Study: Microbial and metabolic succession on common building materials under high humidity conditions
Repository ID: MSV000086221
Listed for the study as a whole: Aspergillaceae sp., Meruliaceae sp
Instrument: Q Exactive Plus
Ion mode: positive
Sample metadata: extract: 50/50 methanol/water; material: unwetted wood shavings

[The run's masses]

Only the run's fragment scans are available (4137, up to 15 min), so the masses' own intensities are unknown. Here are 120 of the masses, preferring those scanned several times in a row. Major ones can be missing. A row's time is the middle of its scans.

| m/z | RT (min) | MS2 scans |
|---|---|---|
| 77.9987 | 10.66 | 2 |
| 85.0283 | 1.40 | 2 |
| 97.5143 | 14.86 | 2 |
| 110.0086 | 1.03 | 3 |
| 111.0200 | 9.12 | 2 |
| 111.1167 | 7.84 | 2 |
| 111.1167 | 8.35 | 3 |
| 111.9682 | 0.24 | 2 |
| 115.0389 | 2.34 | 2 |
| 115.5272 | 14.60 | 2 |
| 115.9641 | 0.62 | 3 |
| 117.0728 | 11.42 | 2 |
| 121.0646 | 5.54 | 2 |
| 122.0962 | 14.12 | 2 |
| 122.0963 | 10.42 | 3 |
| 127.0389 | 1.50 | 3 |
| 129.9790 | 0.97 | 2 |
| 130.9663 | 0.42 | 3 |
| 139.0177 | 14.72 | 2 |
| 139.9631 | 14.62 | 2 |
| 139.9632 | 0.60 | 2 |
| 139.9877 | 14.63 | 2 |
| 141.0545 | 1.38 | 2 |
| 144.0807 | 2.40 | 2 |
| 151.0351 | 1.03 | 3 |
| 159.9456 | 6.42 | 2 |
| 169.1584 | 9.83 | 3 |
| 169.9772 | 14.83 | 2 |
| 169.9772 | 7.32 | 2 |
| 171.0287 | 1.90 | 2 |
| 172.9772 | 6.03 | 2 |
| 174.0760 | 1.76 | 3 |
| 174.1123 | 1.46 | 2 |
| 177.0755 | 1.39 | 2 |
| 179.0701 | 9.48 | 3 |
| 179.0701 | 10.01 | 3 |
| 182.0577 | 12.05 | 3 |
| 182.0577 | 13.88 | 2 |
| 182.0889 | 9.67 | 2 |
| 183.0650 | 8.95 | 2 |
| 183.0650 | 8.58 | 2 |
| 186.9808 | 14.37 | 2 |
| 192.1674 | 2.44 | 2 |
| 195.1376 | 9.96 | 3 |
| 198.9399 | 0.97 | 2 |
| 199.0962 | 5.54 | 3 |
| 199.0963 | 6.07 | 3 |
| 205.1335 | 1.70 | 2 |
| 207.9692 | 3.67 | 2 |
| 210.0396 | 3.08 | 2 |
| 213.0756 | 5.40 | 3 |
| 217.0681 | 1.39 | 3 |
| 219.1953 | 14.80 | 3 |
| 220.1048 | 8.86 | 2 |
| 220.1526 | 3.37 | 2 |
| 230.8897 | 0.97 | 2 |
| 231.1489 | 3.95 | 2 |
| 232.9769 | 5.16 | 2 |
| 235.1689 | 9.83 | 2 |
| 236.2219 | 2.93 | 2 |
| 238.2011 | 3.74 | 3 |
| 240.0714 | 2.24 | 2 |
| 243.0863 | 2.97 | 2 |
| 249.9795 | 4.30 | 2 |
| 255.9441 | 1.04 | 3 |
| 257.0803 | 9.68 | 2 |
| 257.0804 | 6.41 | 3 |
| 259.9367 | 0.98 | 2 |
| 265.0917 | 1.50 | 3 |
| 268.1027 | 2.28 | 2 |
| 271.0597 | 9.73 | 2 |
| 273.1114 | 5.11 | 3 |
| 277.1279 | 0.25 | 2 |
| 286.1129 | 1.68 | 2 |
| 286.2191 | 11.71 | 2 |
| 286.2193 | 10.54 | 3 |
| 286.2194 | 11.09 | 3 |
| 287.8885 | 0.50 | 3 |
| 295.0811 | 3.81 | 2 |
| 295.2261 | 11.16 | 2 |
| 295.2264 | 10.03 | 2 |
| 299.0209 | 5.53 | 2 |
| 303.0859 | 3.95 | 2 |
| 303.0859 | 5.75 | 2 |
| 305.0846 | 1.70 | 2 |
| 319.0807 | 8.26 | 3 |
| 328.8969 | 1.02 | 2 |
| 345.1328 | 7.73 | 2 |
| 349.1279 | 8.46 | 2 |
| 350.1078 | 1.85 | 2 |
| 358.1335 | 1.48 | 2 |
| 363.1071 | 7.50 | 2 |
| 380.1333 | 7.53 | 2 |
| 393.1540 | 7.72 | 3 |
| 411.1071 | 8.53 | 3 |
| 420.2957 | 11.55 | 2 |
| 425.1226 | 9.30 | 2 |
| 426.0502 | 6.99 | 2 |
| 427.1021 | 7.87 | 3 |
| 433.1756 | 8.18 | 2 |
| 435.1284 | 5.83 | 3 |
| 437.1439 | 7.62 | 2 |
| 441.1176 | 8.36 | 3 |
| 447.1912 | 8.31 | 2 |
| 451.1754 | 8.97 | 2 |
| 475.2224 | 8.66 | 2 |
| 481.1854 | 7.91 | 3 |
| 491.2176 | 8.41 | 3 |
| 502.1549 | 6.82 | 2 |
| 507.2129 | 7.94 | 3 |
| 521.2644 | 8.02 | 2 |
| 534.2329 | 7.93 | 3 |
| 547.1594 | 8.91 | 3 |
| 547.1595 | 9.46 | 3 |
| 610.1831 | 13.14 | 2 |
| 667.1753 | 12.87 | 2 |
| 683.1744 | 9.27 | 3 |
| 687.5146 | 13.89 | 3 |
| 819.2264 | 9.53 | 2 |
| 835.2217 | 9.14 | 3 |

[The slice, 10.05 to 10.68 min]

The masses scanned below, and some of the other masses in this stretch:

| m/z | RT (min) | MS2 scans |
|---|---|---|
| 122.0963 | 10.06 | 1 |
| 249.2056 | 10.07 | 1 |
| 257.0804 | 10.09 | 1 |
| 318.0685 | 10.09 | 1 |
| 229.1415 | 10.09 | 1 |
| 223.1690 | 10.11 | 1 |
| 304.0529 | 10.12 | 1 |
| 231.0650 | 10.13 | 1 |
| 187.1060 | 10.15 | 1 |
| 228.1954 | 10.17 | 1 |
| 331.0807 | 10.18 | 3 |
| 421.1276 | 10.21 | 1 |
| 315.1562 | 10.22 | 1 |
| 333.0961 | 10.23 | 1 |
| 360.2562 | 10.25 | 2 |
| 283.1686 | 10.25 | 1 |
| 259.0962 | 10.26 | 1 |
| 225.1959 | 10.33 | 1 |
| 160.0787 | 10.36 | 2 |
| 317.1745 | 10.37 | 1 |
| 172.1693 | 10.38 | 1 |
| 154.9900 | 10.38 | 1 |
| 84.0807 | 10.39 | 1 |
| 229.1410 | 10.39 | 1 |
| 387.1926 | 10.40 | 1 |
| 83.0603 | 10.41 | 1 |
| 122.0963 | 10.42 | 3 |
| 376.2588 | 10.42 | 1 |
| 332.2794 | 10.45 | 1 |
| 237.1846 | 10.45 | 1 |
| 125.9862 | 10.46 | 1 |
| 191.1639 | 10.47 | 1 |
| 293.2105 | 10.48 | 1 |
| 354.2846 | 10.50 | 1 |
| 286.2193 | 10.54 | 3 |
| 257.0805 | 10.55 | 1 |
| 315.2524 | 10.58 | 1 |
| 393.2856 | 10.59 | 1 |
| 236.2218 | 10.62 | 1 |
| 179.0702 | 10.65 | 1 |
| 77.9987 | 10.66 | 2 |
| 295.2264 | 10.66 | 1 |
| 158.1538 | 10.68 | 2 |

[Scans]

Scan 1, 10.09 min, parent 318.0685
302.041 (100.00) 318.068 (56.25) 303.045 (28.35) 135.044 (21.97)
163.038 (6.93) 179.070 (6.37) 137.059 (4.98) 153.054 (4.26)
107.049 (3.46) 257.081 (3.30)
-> Tentative composition C16H13O7+. The selected precursor is its M+1 isotope peak.

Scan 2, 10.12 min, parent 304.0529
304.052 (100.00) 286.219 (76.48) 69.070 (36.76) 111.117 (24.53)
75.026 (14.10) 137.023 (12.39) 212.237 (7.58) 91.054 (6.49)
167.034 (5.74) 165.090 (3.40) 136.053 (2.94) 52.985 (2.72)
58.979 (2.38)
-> Small ions: 91.054 C7H7+, 69.070 C5H9+.

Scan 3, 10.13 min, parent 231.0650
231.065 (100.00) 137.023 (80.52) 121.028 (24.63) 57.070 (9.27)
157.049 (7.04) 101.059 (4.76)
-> [M+H]+ of C13H10O4; a weak lead is 2,4,4'-Trihydroxybenzophenone, O=C(c1ccc(O)cc1)c1ccc(O)cc1O or something close to it. Class: Benzene and substituted derivatives.
Assigned peaks: 121.028 C7H5O2+; 137.023 C7H5O3+ (C6H6O lost); 231.065 C13H11O4+ precursor
Structure candidates for C13H10O4 [M+H]+, most likely first: 2,4,4'-Trihydroxybenzophenone, O=C(c1ccc(O)cc1)c1ccc(O)cc1O, p=0.13; something else, p=0.87

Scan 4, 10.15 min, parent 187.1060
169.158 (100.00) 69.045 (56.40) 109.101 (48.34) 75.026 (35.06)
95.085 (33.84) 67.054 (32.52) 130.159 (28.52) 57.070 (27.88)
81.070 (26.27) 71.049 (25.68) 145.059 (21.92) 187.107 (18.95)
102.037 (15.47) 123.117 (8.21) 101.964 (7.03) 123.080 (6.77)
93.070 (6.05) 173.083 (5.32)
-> Mass differences fit C3H6 to 145.059. Small ions: 109.101 C8H13+, 81.070 C6H9+, 71.049 C4H7O+, 69.045 C3H5N2+, 67.054 C5H7+, 57.070 C4H9+.

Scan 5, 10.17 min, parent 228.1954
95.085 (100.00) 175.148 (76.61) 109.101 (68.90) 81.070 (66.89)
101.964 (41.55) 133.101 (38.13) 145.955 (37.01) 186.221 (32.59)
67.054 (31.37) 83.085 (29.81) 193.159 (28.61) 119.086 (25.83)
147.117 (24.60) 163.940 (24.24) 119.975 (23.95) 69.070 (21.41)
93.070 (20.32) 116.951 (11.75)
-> Formula only (level 4): ion C13H26NO2+; adduct uncertain.
Assigned peaks: 67.054 C5H7+; 69.070 C5H9+; 81.070 C6H9+; 83.085 C6H11+; 93.070 C7H9+; 95.085 C7H11+; 109.101 C8H13+; 119.086 C9H11+; 133.101 C10H13+; 147.117 C11H15+; 175.148 C13H19+ (2 H2O + NH3 lost); 193.159 C13H21O+ (H2O + NH3 lost)

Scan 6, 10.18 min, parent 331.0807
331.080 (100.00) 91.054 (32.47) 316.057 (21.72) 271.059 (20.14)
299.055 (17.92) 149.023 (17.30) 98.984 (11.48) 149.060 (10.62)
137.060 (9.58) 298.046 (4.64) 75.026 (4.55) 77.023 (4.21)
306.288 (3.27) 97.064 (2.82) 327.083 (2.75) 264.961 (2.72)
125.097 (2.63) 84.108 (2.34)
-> Ion formula C17H15O7+; adduct and structure open.
Assigned peaks: 77.023 C2H5O3+; 91.054 C7H7+; 97.064 C6H9O+; 137.060 C8H9O2+; 149.023 C8H5O3+; 149.060 C9H9O2+; 271.059 C15H11O5+ (C2H4O2 lost); 298.046 C16H10O6+•; 299.055 C16H11O6+ (CH4O lost); 316.057 C16H12O7+•; 331.080 C17H15O7+ precursor

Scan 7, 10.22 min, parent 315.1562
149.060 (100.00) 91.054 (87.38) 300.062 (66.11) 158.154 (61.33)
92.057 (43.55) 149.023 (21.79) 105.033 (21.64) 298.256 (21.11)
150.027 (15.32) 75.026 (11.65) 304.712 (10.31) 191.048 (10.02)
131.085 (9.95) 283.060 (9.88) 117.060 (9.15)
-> Tentative composition C17H24NaO4+. This scan alone may not settle the call.

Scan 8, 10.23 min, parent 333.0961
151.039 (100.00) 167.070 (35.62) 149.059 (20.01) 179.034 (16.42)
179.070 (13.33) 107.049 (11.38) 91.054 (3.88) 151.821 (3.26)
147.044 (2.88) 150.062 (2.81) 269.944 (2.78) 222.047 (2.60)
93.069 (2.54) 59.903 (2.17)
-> C17H17O7+; most likely C17H16O7 as [M+H]+. No structure assigned. Class: Isoflavonoids.
Assigned peaks: 107.049 C7H7O+; 149.059 C9H9O2+; 151.039 C8H7O3+; 167.070 C9H11O3+; 179.034 C9H7O4+; 179.070 C10H11O3+

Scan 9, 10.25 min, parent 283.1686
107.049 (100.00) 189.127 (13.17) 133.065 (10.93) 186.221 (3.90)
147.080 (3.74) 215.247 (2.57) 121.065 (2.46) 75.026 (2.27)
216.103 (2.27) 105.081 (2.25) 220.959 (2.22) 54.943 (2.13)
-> Ion formula C19H23O2+; adduct and structure open.
Assigned peaks: 107.049 C7H7O+; 133.065 C9H9O+; 189.127 C13H17O+ (C6H6O lost)
Structure candidates for C19H24O3 [M+H-H2O]+, most likely first: Centrolobol, Oc1ccc(CCCCC(O)CCc2ccc(O)cc2)cc1, p=0.10; something else, p=0.90

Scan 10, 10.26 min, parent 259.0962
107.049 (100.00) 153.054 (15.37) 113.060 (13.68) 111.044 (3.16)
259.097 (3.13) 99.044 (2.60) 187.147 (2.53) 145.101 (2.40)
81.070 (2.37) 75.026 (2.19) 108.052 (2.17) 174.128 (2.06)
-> Ion formula C15H15O4+; adduct and structure open.
Assigned peaks: 107.049 C7H7O+; 113.060 C6H9O2+; 153.054 C8H9O3+; 259.097 C15H15O4+ precursor

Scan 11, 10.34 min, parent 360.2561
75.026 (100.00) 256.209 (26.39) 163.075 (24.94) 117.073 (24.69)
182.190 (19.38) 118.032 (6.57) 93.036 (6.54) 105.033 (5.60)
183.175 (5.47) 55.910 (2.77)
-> Tentative composition C19H38NO3S+. This ion alone may not settle the call.
Assigned peaks: 75.026 C3H7S+; 93.036 C3H9OS+; 105.033 C7H5O+; 117.073 C6H13S+; 118.032 C4H8NOS+; 163.075 C10H11O2+; 182.190 C12H24N+; 183.175 C12H23O+; 256.209 C15H30NS+

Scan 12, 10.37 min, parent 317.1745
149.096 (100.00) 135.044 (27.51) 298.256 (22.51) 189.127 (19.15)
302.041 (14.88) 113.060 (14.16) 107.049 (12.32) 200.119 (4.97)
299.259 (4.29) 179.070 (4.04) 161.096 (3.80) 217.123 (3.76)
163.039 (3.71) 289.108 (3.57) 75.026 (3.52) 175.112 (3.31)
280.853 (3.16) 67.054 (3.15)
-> Tentative composition C19H25O4+.
Assigned peaks: 107.049 C7H7O+; 113.060 C6H9O2+; 135.044 C8H7O2+; 149.096 C10H13O+; 179.070 C10H11O3+; 189.127 C13H17O+

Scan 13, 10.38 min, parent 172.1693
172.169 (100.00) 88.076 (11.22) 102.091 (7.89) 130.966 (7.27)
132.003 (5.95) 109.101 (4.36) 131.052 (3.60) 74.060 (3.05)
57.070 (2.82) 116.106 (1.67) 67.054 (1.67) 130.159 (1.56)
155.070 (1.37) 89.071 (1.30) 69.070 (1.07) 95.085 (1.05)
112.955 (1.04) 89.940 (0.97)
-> C10H22NO+; most likely C10H21NO as [M+H]+. No structure assigned.
Assigned peaks: 57.070 C4H9+; 67.054 C5H7+; 69.070 C5H9+; 74.060 C3H8NO+ (C7H14 lost); 88.076 C4H10NO+ (C6H12 lost); 95.085 C7H11+; 102.091 C5H12NO+ (C5H10 lost); 109.101 C8H13+; 116.106 C6H14NO+ (C4H8 lost); 130.159 C8H20N+ (C2H2O lost); 172.169 C10H22NO+ precursor
Structure candidates for C10H21NO [M+H]+, most likely first: Decanamide, CCCCCCCCCC(N)=O, p=0.23; something else, p=0.77

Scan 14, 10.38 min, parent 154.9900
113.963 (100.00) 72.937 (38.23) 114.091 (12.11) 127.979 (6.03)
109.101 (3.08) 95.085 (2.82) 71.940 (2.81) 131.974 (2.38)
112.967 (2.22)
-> Reads as inorganic or metal-containing ion.

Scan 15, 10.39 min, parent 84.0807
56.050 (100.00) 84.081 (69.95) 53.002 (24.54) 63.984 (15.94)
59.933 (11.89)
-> C5H10N+; most likely C5H9N as [M+H]+. No structure assigned.
Assigned peaks: 56.050 C3H6N+ (C2H4 lost); 84.081 C5H10N+ precursor
Structure candidates for C5H9N [M+H]+, most likely first: Pentanenitrile, CCCCC#N, p=0.25; 2-Methylbutyronitrile, CCC(C)C#N, p=0.08; 1-methyl-1-azaspiro[2.2]pentane, CN1CC12CC2, p=0.03; something else, p=0.64

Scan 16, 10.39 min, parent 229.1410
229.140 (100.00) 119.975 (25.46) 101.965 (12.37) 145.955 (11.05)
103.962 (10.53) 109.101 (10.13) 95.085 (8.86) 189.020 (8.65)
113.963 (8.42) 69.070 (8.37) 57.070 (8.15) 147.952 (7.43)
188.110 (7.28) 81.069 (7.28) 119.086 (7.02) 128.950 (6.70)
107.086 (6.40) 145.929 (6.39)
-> Tentative composition C10H22NaO4+. This ion alone may not settle the call.

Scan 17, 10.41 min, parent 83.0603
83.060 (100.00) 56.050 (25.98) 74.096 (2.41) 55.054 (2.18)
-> C4H7N2+; most likely C4H6N2 as [M+H]+. No structure assigned.
Assigned peaks: 56.050 C3H6N+ (HCN lost); 83.060 C4H7N2+ precursor
Structure candidates for C4H6N2 [M+H]+, most likely first: Fomepizole, Cc1cn[nH]c1, p=0.38; 4-methylimidazole, Cc1cnc[nH]1, p=0.07; something else, p=0.55

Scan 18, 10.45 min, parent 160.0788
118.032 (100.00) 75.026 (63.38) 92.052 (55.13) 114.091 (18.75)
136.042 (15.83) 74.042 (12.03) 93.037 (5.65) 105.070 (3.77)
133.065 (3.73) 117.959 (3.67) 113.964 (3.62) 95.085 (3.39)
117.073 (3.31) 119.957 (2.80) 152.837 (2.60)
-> Tentative composition C7H14NOS+.
Assigned peaks: 75.026 C3H7S+ (C4H7NO lost); 92.052 C3H10NS+ (C4H4O lost); 93.037 C3H9OS+ (C4H5N lost); 114.091 C6H12NO+ (CH2S lost); 118.032 C4H8NOS+ (C3H6 lost)

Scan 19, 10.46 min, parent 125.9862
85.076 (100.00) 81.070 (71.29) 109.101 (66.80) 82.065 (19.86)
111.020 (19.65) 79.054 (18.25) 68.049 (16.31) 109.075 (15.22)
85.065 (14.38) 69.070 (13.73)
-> Unassigned.

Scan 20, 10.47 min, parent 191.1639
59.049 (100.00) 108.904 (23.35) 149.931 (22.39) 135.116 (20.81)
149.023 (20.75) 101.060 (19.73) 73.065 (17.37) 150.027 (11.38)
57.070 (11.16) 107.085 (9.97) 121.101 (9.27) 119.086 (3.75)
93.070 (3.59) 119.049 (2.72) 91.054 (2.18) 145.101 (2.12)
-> C10H23O3+; most likely C10H22O3 as [M+H]+. No structure assigned. Class: Organooxygen compounds.
Assigned peaks: 57.070 C4H9+; 59.049 C3H7O+; 73.065 C4H9O+; 101.060 C5H9O2+; 107.085 C8H11+; 121.101 C9H13+

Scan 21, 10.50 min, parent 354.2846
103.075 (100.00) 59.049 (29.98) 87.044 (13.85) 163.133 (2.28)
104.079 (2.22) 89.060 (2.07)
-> C17H40NO6+; most likely C17H36O6 as [M+NH4]+. No structure assigned. Class: Organooxygen compounds.
Assigned peaks: 59.049 C3H7O+; 87.044 C4H7O2+; 103.075 C5H11O2+
Structure candidates for C17H36O6 [M+NH4]+, most likely first: CCCCOCCOCCOCOCCOCCOCCCC, p=0.42; something else, p=0.58

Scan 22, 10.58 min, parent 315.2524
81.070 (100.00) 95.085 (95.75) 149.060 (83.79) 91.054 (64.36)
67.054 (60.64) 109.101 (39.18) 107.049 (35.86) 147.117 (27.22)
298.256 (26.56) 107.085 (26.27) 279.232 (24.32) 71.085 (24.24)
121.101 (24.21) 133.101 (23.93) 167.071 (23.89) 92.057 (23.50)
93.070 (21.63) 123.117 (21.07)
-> C18H35O4+; most likely C18H34O4 as [M+H]+. No structure assigned. Class: Fatty Acyls.
Assigned peaks: 67.054 C5H7+; 71.085 C5H11+; 81.070 C6H9+; 91.054 C7H7+; 93.070 C7H9+; 95.085 C7H11+; 107.049 C7H7O+; 107.085 C8H11+; 109.101 C8H13+; 121.101 C9H13+; 123.117 C9H15+; 133.101 C10H13+; 147.117 C11H15+; 279.232 C18H31O2+ (2 H2O lost)

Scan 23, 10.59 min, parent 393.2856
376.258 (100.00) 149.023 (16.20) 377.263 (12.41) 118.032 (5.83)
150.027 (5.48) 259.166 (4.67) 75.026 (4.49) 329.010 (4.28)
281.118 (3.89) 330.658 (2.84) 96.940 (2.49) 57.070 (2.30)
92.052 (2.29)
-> Mass differences fit NH3 to 376.258. Tentative formulas, best first: C21H37N4O3+ 0.93. The first would be C21H36N4O3 as [M+H]+. Assuming C21H37N4O3+: assigned product ions: 376.258 C21H34N3O3+, 149.023 C8H5O3+.

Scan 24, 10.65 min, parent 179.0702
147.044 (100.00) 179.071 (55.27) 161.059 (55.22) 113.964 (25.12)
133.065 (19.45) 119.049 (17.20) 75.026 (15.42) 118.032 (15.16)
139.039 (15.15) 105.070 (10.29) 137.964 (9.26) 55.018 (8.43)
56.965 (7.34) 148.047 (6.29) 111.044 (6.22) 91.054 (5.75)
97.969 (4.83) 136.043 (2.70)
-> Formula C10H10O3, ion [M+H]+. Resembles Coniferyl aldehyde (COc1cc(C=CC=O)ccc1O) but not peak for peak; possibly an isomer.
Assigned peaks: 55.018 C3H3O+; 91.054 C7H7+ (C3H4O3 lost); 105.070 C8H9+ (C2H2O3 lost); 119.049 C8H7O+ (C2H4O2 lost); 133.065 C9H9O+ (CH2O2 lost); 147.044 C9H7O2+ (CH4O lost); 161.059 C10H9O2+ (H2O lost); 179.071 C10H11O3+ precursor

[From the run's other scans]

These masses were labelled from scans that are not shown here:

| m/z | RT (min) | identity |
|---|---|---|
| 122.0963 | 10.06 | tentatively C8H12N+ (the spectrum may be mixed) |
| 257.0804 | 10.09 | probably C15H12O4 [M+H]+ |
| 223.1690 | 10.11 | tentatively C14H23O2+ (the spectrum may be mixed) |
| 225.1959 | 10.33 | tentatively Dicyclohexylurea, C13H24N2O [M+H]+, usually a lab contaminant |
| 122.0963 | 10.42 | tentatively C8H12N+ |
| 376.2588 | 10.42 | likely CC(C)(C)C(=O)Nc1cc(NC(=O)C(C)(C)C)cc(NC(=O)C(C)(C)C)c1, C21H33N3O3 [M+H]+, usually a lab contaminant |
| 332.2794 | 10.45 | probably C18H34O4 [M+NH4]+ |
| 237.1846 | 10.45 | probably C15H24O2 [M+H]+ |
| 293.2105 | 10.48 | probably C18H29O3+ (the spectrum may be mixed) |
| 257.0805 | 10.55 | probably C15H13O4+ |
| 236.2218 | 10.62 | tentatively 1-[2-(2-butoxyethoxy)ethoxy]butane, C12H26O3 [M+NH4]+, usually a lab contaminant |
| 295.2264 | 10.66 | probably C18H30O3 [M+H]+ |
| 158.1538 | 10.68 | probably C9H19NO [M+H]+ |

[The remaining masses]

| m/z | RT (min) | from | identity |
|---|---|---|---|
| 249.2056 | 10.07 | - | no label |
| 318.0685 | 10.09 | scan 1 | perhaps an isotope peak of C16H13O7+ |
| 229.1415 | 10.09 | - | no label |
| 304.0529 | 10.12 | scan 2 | no label |
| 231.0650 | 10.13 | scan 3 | tentatively 2,4,4'-Trihydroxybenzophenone or an isomer, C13H10O4 [M+H]+ |
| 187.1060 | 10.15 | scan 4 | no label |
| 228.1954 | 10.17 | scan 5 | C13H26NO2+ |
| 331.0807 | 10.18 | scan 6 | C17H15O7+ |
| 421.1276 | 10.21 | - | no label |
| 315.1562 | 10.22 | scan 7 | tentatively C17H24NaO4+ |
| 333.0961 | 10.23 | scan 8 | probably C17H16O7 [M+H]+ |
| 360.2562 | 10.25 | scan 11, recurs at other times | tentatively C19H38NO3S+ (perhaps background, or a peak's tail) |
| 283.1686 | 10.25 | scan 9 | C19H23O2+ |
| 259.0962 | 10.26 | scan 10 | C15H15O4+ |
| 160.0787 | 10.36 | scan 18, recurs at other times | tentatively C7H14NOS+ (perhaps background, or a peak's tail) |
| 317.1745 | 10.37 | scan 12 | tentatively C19H25O4+ |
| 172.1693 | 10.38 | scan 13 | probably C10H21NO [M+H]+ |
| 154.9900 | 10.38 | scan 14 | probably an inorganic or metal-containing ion |
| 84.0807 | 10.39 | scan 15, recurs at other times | probably C5H9N [M+H]+ (perhaps background, or a peak's tail) |
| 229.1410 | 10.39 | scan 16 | tentatively C10H22NaO4+ |
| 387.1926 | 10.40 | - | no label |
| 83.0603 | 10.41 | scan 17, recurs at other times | probably C4H6N2 [M+H]+ (perhaps background, or a peak's tail) |
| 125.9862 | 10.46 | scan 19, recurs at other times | no label (perhaps background, or a peak's tail) |
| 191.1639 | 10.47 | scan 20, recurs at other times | probably C10H22O3 [M+H]+ (perhaps background, or a peak's tail) |
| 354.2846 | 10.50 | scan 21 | probably C17H36O6 [M+NH4]+ |
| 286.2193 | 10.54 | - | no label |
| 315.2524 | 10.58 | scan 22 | probably C18H34O4 [M+H]+ |
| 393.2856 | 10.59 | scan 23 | no label |
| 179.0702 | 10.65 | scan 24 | tentatively Coniferyl aldehyde or an isomer, C10H10O3 [M+H]+ |
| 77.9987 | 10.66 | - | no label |